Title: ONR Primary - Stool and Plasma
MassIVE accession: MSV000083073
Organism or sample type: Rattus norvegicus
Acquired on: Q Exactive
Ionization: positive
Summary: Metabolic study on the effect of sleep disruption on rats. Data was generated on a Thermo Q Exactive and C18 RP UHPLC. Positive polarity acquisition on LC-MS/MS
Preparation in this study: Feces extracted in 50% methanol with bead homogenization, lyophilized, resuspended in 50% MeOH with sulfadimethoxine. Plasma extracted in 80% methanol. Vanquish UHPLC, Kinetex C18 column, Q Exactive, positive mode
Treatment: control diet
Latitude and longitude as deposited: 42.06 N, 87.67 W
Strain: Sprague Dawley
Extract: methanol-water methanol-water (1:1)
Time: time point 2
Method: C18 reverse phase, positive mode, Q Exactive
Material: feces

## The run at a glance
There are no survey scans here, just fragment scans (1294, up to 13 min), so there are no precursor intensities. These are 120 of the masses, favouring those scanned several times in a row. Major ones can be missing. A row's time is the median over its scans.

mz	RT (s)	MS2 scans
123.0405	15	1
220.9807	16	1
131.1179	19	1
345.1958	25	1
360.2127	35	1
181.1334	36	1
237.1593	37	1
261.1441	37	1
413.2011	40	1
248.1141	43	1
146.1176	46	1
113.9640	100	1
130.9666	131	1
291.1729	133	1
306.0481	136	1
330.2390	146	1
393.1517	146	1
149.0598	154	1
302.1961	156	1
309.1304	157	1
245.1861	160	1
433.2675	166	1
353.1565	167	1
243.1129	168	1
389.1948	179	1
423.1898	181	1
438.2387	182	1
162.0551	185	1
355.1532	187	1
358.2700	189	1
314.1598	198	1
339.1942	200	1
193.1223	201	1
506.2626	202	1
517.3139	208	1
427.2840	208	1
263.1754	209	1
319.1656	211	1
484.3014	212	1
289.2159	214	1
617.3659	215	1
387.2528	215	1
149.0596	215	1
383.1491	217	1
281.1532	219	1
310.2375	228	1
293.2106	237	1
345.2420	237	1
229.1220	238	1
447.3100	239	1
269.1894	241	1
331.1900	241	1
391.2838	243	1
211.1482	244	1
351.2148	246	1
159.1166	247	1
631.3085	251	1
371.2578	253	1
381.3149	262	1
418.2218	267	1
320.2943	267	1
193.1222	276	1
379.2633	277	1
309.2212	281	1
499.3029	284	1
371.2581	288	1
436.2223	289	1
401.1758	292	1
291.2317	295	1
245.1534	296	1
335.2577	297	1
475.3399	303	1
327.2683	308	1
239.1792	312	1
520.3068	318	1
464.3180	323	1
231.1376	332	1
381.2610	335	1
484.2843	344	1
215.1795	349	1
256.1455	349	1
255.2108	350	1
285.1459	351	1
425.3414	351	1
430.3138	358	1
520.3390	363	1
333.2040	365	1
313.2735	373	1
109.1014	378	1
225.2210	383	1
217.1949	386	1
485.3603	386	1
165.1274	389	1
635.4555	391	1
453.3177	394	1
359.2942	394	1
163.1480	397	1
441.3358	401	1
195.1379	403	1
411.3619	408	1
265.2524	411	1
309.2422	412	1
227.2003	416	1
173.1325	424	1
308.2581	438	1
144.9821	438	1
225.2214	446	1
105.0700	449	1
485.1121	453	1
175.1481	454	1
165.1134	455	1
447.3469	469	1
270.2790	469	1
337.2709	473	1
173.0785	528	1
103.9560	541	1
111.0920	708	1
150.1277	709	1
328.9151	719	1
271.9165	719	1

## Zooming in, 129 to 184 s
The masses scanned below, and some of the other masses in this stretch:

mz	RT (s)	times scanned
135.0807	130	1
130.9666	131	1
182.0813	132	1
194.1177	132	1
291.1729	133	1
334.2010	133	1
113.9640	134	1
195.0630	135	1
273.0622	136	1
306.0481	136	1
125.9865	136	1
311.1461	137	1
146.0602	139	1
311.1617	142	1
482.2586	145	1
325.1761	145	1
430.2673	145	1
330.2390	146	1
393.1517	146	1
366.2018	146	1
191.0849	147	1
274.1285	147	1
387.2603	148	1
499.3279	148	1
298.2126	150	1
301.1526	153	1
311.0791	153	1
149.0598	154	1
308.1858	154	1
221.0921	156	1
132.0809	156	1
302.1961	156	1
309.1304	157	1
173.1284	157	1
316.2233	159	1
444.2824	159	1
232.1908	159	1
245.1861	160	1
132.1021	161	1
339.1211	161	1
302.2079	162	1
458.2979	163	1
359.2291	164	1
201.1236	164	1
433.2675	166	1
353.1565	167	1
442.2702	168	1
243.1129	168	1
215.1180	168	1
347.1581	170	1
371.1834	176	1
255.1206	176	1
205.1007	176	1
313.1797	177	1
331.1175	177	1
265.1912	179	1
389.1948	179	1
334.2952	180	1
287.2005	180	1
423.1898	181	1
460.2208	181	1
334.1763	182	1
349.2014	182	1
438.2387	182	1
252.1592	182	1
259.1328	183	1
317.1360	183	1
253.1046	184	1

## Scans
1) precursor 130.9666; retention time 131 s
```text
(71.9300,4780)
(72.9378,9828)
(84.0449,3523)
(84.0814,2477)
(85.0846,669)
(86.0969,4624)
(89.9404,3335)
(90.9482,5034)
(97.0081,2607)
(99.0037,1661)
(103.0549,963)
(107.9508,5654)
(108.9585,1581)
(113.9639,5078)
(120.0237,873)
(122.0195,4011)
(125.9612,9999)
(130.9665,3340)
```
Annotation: Likely iron adduct ion: FeC2H5NO2+.

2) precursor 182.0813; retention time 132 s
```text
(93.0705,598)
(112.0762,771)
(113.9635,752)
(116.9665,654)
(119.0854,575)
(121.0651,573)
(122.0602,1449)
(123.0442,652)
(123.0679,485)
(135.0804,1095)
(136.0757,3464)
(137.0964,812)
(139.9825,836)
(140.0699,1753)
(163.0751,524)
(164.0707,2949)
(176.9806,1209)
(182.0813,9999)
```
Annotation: C9H12NO3+; most likely C9H11NO3 as [M+H]+. No structure assigned.
Assigned peaks:
  182.0813: C9H12NO3+ precursor
  164.0707: C9H10NO2+ (loss of H2O)
  136.0757: C8H10NO+ (loss of CH2O2)
  123.0679: C7H9NO+•
  123.0442: C7H7O2+ (loss of C2H5NO)
  122.0602: C7H8NO+ (loss of C2H4O2)
  121.0651: C8H9O+ (loss of CH3NO2)
  112.0762: C6H10NO+ (loss of C3H2O2)
  93.0705: C7H9+ (loss of C2H3NO3)

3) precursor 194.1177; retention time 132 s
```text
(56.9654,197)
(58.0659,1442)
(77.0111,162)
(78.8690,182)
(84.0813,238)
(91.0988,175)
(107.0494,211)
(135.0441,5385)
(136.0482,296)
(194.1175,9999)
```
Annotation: Tentatively (4-carboxyphenyl)methyl-trimethylazanium, C[N+](C)(C)Cc1ccc(C(=O)O)cc1 (C11H16NO2, [M]+).
Structure candidates for C11H16NO2 [M]+, most likely first:
  (4-carboxyphenyl)methyl-trimethylazanium, C[N+](C)(C)Cc1ccc(C(=O)O)cc1 57%
  (3-carboxyphenyl)methyl-trimethylazanium, C[N+](C)(C)Cc1cccc(C(=O)O)c1 6%
  other 37%
Assigned peaks:
  194.1175: C11H16NO2+ precursor
  135.0441: C8H7O2+ (loss of C3H9N)
  84.0813: C5H10N+ (loss of C6H6O2)
  58.0659: C3H8N+ (loss of C8H8O2)

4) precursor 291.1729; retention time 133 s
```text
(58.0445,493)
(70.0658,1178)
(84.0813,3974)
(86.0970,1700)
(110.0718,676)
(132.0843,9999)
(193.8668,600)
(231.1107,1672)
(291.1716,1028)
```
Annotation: C13H27N2O3S+; most likely C13H26N2O3S as [M+H]+. No structure assigned. Class: Carboxylic acids and derivatives.
Assigned peaks:
  291.1716: C13H27N2O3S+ precursor
  132.0843: C6H14NS+ (loss of C7H13NO3)
  86.0970: C5H12N+
  84.0813: C5H10N+
  70.0658: C4H8N+

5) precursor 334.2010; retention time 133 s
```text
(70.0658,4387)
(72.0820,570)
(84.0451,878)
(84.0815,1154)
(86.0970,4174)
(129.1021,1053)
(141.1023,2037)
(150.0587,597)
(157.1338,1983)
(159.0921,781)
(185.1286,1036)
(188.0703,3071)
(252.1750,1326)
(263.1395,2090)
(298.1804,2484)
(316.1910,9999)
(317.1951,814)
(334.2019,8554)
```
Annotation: Tentatively Drotebanol, COc1ccc2c(c1OC)C13CCN(C)C(C2)C1(O)CCC(O)C3 (C19H27NO4, [M+H]+). Class: Phenanthrenes and derivatives.
Structure candidates for C19H27NO4 [M+H]+, most likely first:
  Drotebanol, COc1ccc2c(c1OC)C13CCN(C)C(C2)C1(O)CCC(O)C3 53%
  other 47%
Assigned peaks:
  334.2019: C19H28NO4+ precursor
  316.1910: C19H26NO3+ (loss of H2O)
  298.1804: C19H24NO2+ (loss of 2 H2O)
  252.1750: C18H22N+
  188.0703: C11H10NO2+ (loss of C8H18O2)
  86.0970: C5H12N+
  84.0815: C5H10N+
  84.0451: C4H6NO+
  70.0658: C4H8N+

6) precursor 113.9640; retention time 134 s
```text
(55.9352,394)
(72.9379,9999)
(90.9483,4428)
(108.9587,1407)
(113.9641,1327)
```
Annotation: Likely iron adduct ion: FeC2H4NO+.

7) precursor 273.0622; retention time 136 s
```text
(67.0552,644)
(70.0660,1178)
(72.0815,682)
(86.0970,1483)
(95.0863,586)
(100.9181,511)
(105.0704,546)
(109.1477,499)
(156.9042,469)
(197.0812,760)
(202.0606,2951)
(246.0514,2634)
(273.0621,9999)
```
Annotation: Best ion formula, uncertain: C12H9N4O4+. A better scan would help confirm this.

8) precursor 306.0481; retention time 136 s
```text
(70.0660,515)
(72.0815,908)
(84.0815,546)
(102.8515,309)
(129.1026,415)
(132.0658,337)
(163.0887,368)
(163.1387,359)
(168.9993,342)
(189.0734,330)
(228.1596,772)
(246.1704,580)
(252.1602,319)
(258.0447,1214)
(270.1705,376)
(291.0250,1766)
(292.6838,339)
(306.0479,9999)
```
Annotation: Losses from the precursor: CH4S to 258.0447. Low-mass fragments fit 132.0658 C5H10NO3+.

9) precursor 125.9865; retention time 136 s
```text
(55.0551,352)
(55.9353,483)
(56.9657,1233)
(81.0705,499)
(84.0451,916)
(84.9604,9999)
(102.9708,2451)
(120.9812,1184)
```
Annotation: Likely calcium adduct ion: CaC3H4NO2+.

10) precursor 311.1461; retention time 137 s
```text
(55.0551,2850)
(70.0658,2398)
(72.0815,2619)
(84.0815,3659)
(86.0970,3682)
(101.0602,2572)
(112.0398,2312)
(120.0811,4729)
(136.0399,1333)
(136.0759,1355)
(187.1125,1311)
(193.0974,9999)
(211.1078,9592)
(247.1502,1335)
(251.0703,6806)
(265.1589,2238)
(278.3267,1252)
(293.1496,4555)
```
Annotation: Low-mass fragments fit 136.0759 C8H10NO+, 101.0602 C5H9O2+, 86.0970 C5H12N+, 84.0815 C5H10N+. Often a marker: 86.0970 (leucine or isoleucine immonium), 84.0815 (lysine or pipecolate immonium); isomers are possible.

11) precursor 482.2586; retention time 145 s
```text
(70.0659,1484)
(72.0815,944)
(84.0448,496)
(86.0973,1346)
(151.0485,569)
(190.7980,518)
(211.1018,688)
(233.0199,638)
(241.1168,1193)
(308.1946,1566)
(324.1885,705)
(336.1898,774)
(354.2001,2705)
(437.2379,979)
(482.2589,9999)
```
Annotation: C20H37N5NaO7+; most likely C20H37N5O7 as [M+Na]+. No structure assigned.
Assigned peaks:
  482.2589: C20H37N5NaO7+ precursor
  437.2379: C19H34N4NaO6+ (loss of CH3NO)
  336.1898: C15H27N3NaO4+ (loss of C5H10N2O3)
  324.1885: C11H26N5O6+ (loss of C9H11NaO)
  241.1168: C9H18N2NaO4+
  151.0485: C5H8N2NaO2+
  86.0973: C5H12N+
  84.0448: C4H6NO+
  72.0815: C4H10N+
  70.0659: C4H8N+

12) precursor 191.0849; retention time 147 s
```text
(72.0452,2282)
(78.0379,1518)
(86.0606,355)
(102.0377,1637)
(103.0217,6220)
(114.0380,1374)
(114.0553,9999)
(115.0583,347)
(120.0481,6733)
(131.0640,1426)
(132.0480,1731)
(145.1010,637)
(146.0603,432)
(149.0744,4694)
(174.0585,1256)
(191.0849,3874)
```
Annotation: C7H15N2O2S+; most likely C7H14N2O2S as [M+H]+. No structure assigned. Class: Carboxylic acids and derivatives.
Structure candidates for C7H14N2O2S [M+H]+, most likely first:
  S-[2-(3-aminopropanoylamino)ethyl] ethanethioate, CC(=O)SCCNC(=O)CCN 38%
  CC(=O)NCCC(=O)SCCN (in silico) 4%
  other 58%
Assigned peaks:
  191.0849: C7H15N2O2S+ precursor
  174.0585: C7H12NO2S+ (loss of NH3)
  149.0744: C5H13N2OS+ (loss of C2H2O)
  132.0480: C5H10NOS+ (loss of C2H5NO)
  131.0640: C5H11N2S+ (loss of C2H4O2)
  120.0481: C4H10NOS+ (loss of C3H5NO)
  114.0553: C5H8NO2+ (loss of C2H7NS)
  114.0380: C5H8NS+ (loss of C2H7NO2)
  103.0217: C4H7OS+ (loss of C3H8N2O)
  102.0377: C4H8NS+ (loss of C3H7NO2)
  78.0379: C2H8NS+ (loss of C5H7NO2)
  72.0452: C3H6NO+ (loss of C4H9NOS)

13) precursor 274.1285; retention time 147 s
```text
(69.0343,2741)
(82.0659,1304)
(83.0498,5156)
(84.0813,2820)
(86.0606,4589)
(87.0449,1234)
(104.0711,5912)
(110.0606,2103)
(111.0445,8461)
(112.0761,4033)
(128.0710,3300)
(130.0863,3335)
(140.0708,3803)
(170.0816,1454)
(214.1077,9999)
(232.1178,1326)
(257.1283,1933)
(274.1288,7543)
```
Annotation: Ion formula C12H20NO6+; adduct and structure open.
Assigned peaks:
  274.1288: C12H20NO6+ precursor
  232.1178: C10H18NO5+ (loss of C2H2O)
  214.1077: C10H16NO4+ (loss of C2H4O2)
  170.0816: C8H12NO3+ (loss of C4H8O3)
  140.0708: C7H10NO2+ (loss of C5H10O4)
  130.0863: C6H12NO2+ (loss of C6H8O4)
  128.0710: C6H10NO2+ (loss of C6H10O4)
  112.0761: C6H10NO+ (loss of C6H10O5)
  111.0445: C6H7O2+ (loss of C6H13NO4)
  110.0606: C6H8NO+ (loss of C6H12O5)
  104.0711: C4H10NO2+ (loss of C8H10O4)
  87.0449: C4H7O2+ (loss of C8H13NO4)
  86.0606: C4H8NO+ (loss of C8H12O5)
  84.0813: C5H10N+ (loss of C7H10O6)
  83.0498: C5H7O+ (loss of C7H13NO5)
  82.0659: C5H8N+ (loss of C7H12O6)
  69.0343: C4H5O+

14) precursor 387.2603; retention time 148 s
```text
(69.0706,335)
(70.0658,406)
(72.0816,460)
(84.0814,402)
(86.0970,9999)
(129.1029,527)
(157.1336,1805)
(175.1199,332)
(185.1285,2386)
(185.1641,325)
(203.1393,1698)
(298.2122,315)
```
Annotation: C18H35N4O5+; most likely C18H34N4O5 as [M+H]+. No structure assigned. Class: Polypeptides.
Structure candidates for C18H34N4O5 [M+H]+, most likely first:
  CCC(C)C(N)C(=O)NC(C)C(=O)NC(C)C(=O)NC(C(=O)O)C(C)CC 5%
  CC(C)CC(N)C(=O)NC(C)C(=O)NC(C)C(=O)NC(CC(C)C)C(=O)O (in silico) 4%
  CC(C)CC(NC(=O)C(C)NC(=O)C(CC(C)C)NC(=O)C(C)N)C(=O)O 4%
  other 87%
Assigned peaks:
  203.1393: C9H19N2O3+ (loss of C9H16N2O2)
  185.1285: C9H17N2O2+
  157.1336: C8H17N2O+
  129.1029: C6H13N2O+
  86.0970: C5H12N+
  84.0814: C5H10N+
  72.0816: C4H10N+
  70.0658: C4H8N+

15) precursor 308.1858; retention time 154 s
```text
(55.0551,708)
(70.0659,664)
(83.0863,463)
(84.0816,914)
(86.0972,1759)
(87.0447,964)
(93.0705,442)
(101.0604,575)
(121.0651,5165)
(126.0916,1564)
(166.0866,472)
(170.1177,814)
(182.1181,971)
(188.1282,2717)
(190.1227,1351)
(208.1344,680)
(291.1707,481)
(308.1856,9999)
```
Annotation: Ion formula C17H26NO4+; adduct and structure open.
Assigned peaks:
  308.1856: C17H26NO4+ precursor
  208.1344: C12H18NO2+ (loss of C5H8O2)
  190.1227: C12H16NO+ (loss of C5H10O3)
  188.1282: C9H18NO3+ (loss of C8H8O)
  182.1181: C10H16NO2+ (loss of C7H10O2)
  170.1177: C9H16NO2+ (loss of C8H10O2)
  166.0866: C9H12NO2+ (loss of C8H14O2)
  126.0916: C7H12NO+ (loss of C10H14O3)
  121.0651: C8H9O+ (loss of C9H17NO3)
  101.0604: C5H9O2+
  93.0705: C7H9+
  87.0447: C4H7O2+
  86.0972: C5H12N+
  84.0816: C5H10N+
  83.0863: C6H11+
  70.0659: C4H8N+
  55.0551: C4H7+

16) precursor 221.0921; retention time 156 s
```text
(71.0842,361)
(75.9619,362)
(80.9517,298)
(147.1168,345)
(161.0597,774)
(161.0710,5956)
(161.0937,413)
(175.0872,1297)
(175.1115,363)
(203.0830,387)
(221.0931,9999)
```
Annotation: C11H13N2O3+; most likely C11H12N2O3 as [M+H]+. No structure assigned.
Assigned peaks:
  221.0931: C11H13N2O3+ precursor
  203.0830: C11H11N2O2+ (loss of H2O)
  175.0872: C10H11N2O+ (loss of CH2O2)
  161.0710: C9H9N2O+ (loss of C2H4O2)
  161.0597: C10H9O2+ (loss of CH4N2O)

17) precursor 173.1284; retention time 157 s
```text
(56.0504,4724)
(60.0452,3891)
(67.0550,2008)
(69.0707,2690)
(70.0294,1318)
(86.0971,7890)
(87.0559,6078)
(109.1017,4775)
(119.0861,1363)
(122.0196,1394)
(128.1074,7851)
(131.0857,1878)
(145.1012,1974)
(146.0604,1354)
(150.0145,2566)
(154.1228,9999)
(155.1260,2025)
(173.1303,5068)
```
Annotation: Ion formula C8H17N2O2+; adduct and structure open. Class: Carboxylic acids and derivatives.
Assigned peaks:
  173.1303: C8H17N2O2+ precursor
  128.1074: C7H14NO+ (loss of CH3NO)
  87.0559: C3H7N2O+ (loss of C5H10O)
  86.0971: C5H12N+ (loss of C3H5NO2)
  70.0294: C3H4NO+ (loss of C5H13NO)
  69.0707: C5H9+ (loss of C3H8N2O2)
  67.0550: C5H7+ (loss of C3H10N2O2)
  60.0452: C2H6NO+ (loss of C6H11NO)
  56.0504: C3H6N+ (loss of C5H11NO2)

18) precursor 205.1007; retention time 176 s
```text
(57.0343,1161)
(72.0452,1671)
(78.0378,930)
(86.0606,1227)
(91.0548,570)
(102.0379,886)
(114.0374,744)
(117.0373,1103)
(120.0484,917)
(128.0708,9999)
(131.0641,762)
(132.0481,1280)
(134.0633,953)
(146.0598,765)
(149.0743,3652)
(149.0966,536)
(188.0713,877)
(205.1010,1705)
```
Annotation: C8H17N2O2S+; most likely C8H16N2O2S as [M+H]+. No structure assigned. Class: Carboxylic acids and derivatives.
Structure candidates for C8H16N2O2S [M+H]+, most likely first:
  CCC(=O)NCCC(=O)NCCS (in silico) 10%
  other 90%
Assigned peaks:
  205.1010: C8H17N2O2S+ precursor
  149.0743: C5H13N2OS+ (loss of C3H4O)
  134.0633: C5H12NOS+ (loss of C3H5NO)
  132.0481: C5H10NOS+ (loss of C3H7NO)
  131.0641: C5H11N2S+ (loss of C3H6O2)
  128.0708: C6H10NO2+ (loss of C2H7NS)
  120.0484: C4H10NOS+ (loss of C4H7NO)
  117.0373: C5H9OS+ (loss of C3H8N2O)
  114.0374: C5H8NS+ (loss of C3H9NO2)
  102.0379: C4H8NS+ (loss of C4H9NO2)
  91.0548: C7H7+
  86.0606: C4H8NO+ (loss of C4H9NOS)
  78.0378: C2H8NS+ (loss of C6H9NO2)
  72.0452: C3H6NO+ (loss of C5H11NOS)
  57.0343: C3H5O+ (loss of C5H12N2OS)

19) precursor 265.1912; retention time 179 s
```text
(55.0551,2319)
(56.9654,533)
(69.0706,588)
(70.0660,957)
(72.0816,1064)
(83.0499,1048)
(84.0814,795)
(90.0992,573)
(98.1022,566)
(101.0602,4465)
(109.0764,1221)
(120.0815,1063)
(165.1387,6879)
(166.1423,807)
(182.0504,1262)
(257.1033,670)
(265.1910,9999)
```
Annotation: Best ion formula, uncertain: C15H25N2O2+.
Assigned peaks:
  265.1910: C15H25N2O2+ precursor
  165.1387: C10H17N2+ (loss of C5H8O2)
  120.0815: C8H10N+ (loss of C7H15NO2)
  109.0764: C6H9N2+ (loss of C9H16O2)
  101.0602: C5H9O2+ (loss of C10H16N2)
  84.0814: C5H10N+ (loss of C10H15NO2)
  83.0499: C5H7O+ (loss of C10H18N2O)
  72.0816: C4H10N+ (loss of C11H15NO2)
  70.0660: C4H8N+ (loss of C11H17NO2)
  69.0706: C5H9+ (loss of C10H16N2O2)
  55.0551: C4H7+

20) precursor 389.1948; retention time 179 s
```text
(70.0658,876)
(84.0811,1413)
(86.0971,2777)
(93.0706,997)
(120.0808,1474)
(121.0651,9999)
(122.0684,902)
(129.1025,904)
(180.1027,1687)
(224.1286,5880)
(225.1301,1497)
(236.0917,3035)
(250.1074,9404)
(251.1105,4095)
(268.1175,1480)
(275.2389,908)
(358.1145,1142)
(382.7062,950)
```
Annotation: Low-mass fragments fit 129.1025 C6H13N2O+, 121.0651 C8H9O+, 120.0808 C8H10N+, 93.0706 C7H9+, 86.0971 C5H12N+, 84.0811 C5H10N+, 70.0658 C4H8N+. Often a marker: 86.0971 (leucine or isoleucine immonium); isomers are possible.

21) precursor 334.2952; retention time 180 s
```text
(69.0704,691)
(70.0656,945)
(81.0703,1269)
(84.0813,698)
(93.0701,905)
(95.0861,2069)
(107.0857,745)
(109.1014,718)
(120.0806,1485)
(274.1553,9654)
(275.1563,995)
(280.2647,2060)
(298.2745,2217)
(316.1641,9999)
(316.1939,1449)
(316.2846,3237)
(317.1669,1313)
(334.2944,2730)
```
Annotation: Losses from the precursor: H2O to 316.2846, 2 H2O to 298.2745, 3 H2O to 280.2647. Low-mass fragments fit 109.1014 C8H13+, 107.0857 C8H11+, 95.0861 C7H11+, 93.0701 C7H9+, 84.0813 C5H10N+, 81.0703 C6H9+, 70.0656 C4H8N+, 69.0704 C5H9+.

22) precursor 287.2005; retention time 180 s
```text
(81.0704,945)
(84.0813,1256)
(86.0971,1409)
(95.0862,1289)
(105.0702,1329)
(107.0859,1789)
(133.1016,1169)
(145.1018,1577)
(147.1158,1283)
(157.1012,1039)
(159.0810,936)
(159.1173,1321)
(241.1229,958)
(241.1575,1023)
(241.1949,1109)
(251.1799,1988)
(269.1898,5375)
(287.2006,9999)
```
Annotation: Losses from the precursor: H2O to 269.1898, 2 H2O to 251.1799, CH2O2 to 241.1949. Low-mass fragments fit 159.1173 C12H15+, 157.1012 C12H13+, 145.1018 C11H13+, 133.1016 C10H13+, 107.0859 C8H11+, 105.0702 C8H9+, 95.0862 C7H11+, 86.0971 C5H12N+, 84.0813 C5H10N+, 81.0704 C6H9+. Often a marker: 86.0971 (leucine or isoleucine immonium), 84.0813 (lysine or pipecolate immonium); isomers are possible.

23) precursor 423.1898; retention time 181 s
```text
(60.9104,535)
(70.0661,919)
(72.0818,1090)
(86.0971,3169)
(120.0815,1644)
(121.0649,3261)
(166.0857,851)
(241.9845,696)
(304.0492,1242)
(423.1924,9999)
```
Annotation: C22H28N2NaO5+; most likely C22H28N2O5 as [M+Na]+. No structure assigned. This ion alone may not settle the call.
Assigned peaks:
  423.1924: C22H28N2NaO5+ precursor
  121.0649: C8H9O+
  120.0815: C8H10N+
  86.0971: C5H12N+
  72.0818: C4H10N+
  70.0661: C4H8N+

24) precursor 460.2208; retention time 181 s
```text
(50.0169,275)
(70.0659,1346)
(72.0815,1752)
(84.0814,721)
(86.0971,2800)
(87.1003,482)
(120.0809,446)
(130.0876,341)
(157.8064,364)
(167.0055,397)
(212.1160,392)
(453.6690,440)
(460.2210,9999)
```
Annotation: C25H31N3NaO4+; most likely C25H31N3O4 as [M+Na]+. No structure assigned. A better scan would help confirm this.
Structure candidates for C25H31N3O4 [M+Na]+, most likely first:
  Dicoumaroyl Spermidine, O=C(C=Cc1ccc(O)cc1)NCCCCNCCCNC(=O)C=Cc1ccc(O)cc1 10%
  O=C1CC(c2ccc(O)cc2)NCCCN(C(=O)C=Cc2ccc(O)cc2)CCCCN1 9%
  Lunarine, O=C1CCC23C=CC(=O)NCCCCNCCCNC(=O)C=Cc4ccc(c2c4)OC3C1 6%
  other 75%
Assigned peaks:
  460.2210: C25H31N3NaO4+ precursor
  212.1160: C11H15N3Na+
  120.0809: C8H10N+
  86.0971: C5H12N+
  84.0814: C5H10N+
  72.0815: C4H10N+
  70.0659: C4H8N+

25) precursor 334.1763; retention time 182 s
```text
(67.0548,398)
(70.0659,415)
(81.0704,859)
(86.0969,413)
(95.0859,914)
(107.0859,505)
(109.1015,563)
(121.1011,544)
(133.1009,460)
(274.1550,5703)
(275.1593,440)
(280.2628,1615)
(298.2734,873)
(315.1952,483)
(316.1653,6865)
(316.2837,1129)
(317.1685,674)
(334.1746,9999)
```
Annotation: Losses from the precursor: C2H4O2 to 274.1550. Low-mass fragments fit 121.1011 C9H13+, 109.1015 C8H13+, 107.0859 C8H11+, 95.0859 C7H11+, 86.0969 C5H12N+, 81.0704 C6H9+, 67.0548 C5H7+.

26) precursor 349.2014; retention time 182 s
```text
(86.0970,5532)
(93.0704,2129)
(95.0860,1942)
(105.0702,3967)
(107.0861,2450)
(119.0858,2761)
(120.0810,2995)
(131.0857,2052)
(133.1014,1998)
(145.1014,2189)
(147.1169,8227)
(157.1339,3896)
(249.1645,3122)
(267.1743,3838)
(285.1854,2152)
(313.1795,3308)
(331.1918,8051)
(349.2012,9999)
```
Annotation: Losses from the precursor: H2O to 331.1918, CH2O2 + H2O to 285.1854. Low-mass fragments fit 157.1339 C8H17N2O+, 147.1169 C11H15+, 145.1014 C11H13+, 133.1014 C10H13+, 131.0857 C10H11+, 120.0810 C8H10N+, 119.0858 C9H11+, 107.0861 C8H11+, 105.0702 C8H9+, 95.0860 C7H11+, 93.0704 C7H9+, 86.0970 C5H12N+. Often a marker: 120.0810 (phenylalanine immonium), 86.0970 (leucine or isoleucine immonium); isomers are possible.

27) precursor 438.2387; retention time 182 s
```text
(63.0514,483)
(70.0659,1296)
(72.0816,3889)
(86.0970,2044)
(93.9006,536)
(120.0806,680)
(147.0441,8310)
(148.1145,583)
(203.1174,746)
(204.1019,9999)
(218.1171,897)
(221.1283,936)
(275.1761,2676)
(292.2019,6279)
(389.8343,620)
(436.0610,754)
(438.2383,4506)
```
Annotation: Appears at about the same time as scan 24, and the two masses fit one molecule, C25H31N3O4, as [M+Na]+ there and [M+H]+ here. Level 3: C25H31N3O4 | [M+H]+ | Dicoumaroyl Spermidine or isomer | O=C(C=Cc1ccc(O)cc1)NCCCCNCCCNC(=O)C=Cc1ccc(O)cc1. Belongs to Benzenoids / Benzene and substituted derivatives.
Assigned peaks:
  438.2383: C25H32N3O4+ precursor
  292.2019: C16H26N3O2+ (loss of C9H6O2)
  275.1761: C16H23N2O2+ (loss of C9H9NO2)
  221.1283: C12H17N2O2+
  204.1019: C12H14NO2+
  203.1174: C12H15N2O+
  147.0441: C9H7O2+
  72.0816: C4H10N+

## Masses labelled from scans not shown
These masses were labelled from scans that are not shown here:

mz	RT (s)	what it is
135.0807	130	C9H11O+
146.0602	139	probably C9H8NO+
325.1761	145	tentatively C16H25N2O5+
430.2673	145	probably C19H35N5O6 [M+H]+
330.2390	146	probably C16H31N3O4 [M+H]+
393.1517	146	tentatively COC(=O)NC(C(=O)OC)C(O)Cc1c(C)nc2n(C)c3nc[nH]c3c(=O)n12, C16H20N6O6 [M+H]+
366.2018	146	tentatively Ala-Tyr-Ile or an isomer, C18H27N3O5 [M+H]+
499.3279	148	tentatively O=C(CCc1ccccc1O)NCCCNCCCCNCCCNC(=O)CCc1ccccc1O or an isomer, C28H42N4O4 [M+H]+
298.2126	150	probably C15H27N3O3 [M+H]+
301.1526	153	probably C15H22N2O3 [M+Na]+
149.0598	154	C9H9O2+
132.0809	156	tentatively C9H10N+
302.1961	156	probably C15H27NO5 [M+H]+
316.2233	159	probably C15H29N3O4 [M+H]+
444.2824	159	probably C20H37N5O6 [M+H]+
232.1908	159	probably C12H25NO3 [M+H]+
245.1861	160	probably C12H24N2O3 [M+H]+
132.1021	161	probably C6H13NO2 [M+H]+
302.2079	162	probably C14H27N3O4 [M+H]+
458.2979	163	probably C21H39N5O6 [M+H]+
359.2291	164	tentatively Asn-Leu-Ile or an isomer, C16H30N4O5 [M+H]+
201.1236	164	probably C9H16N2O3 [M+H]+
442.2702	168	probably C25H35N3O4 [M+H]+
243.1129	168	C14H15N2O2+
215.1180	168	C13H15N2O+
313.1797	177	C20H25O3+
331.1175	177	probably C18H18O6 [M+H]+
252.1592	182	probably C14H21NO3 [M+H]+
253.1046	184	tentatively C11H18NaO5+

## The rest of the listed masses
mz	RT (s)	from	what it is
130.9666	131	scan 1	probably an iron adduct ion
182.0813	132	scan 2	probably C9H11NO3 [M+H]+
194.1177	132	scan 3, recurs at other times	tentatively (4-carboxyphenyl)methyl-trimethylazanium, C11H16NO2 [M]+, usually a lab contaminant (perhaps background, or a peak's tail)
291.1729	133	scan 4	probably C13H26N2O3S [M+H]+
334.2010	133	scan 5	tentatively Drotebanol, C19H27NO4 [M+H]+
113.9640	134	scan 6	probably an iron adduct ion
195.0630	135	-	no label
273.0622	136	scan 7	tentatively C12H9N4O4+
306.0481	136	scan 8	no label
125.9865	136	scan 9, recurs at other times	probably a calcium adduct ion (perhaps background, or a peak's tail)
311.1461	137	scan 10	no label
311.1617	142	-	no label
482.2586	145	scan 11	probably C20H37N5O7 [M+Na]+
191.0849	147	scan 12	probably C7H14N2O2S [M+H]+
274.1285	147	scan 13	C12H20NO6+
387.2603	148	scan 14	probably C18H34N4O5 [M+H]+
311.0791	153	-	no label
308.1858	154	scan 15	C17H26NO4+
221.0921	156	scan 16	probably C11H12N2O3 [M+H]+
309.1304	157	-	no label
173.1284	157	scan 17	C8H17N2O2+
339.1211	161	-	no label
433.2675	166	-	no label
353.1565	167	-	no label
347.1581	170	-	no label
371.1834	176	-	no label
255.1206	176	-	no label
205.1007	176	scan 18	probably C8H16N2O2S [M+H]+
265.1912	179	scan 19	tentatively C15H25N2O2+
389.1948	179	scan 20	no label
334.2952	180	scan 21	no label
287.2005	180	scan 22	no label
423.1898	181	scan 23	probably C22H28N2O5 [M+Na]+
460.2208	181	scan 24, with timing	probably [M+Na]+ of the molecule that gives 438.2387 (tentatively Dicoumaroyl Spermidine or an isomer)
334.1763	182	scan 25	no label
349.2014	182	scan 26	no label
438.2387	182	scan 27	tentatively Dicoumaroyl Spermidine or an isomer, C25H31N3O4 [M+H]+
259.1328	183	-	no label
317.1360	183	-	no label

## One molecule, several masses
- At 182 s, 2 masses probably come from one molecule, tentatively Dicoumaroyl Spermidine or an isomer (C25H31N3O4): 438.2387 [M+H]+ and 460.2208 [M+Na]+.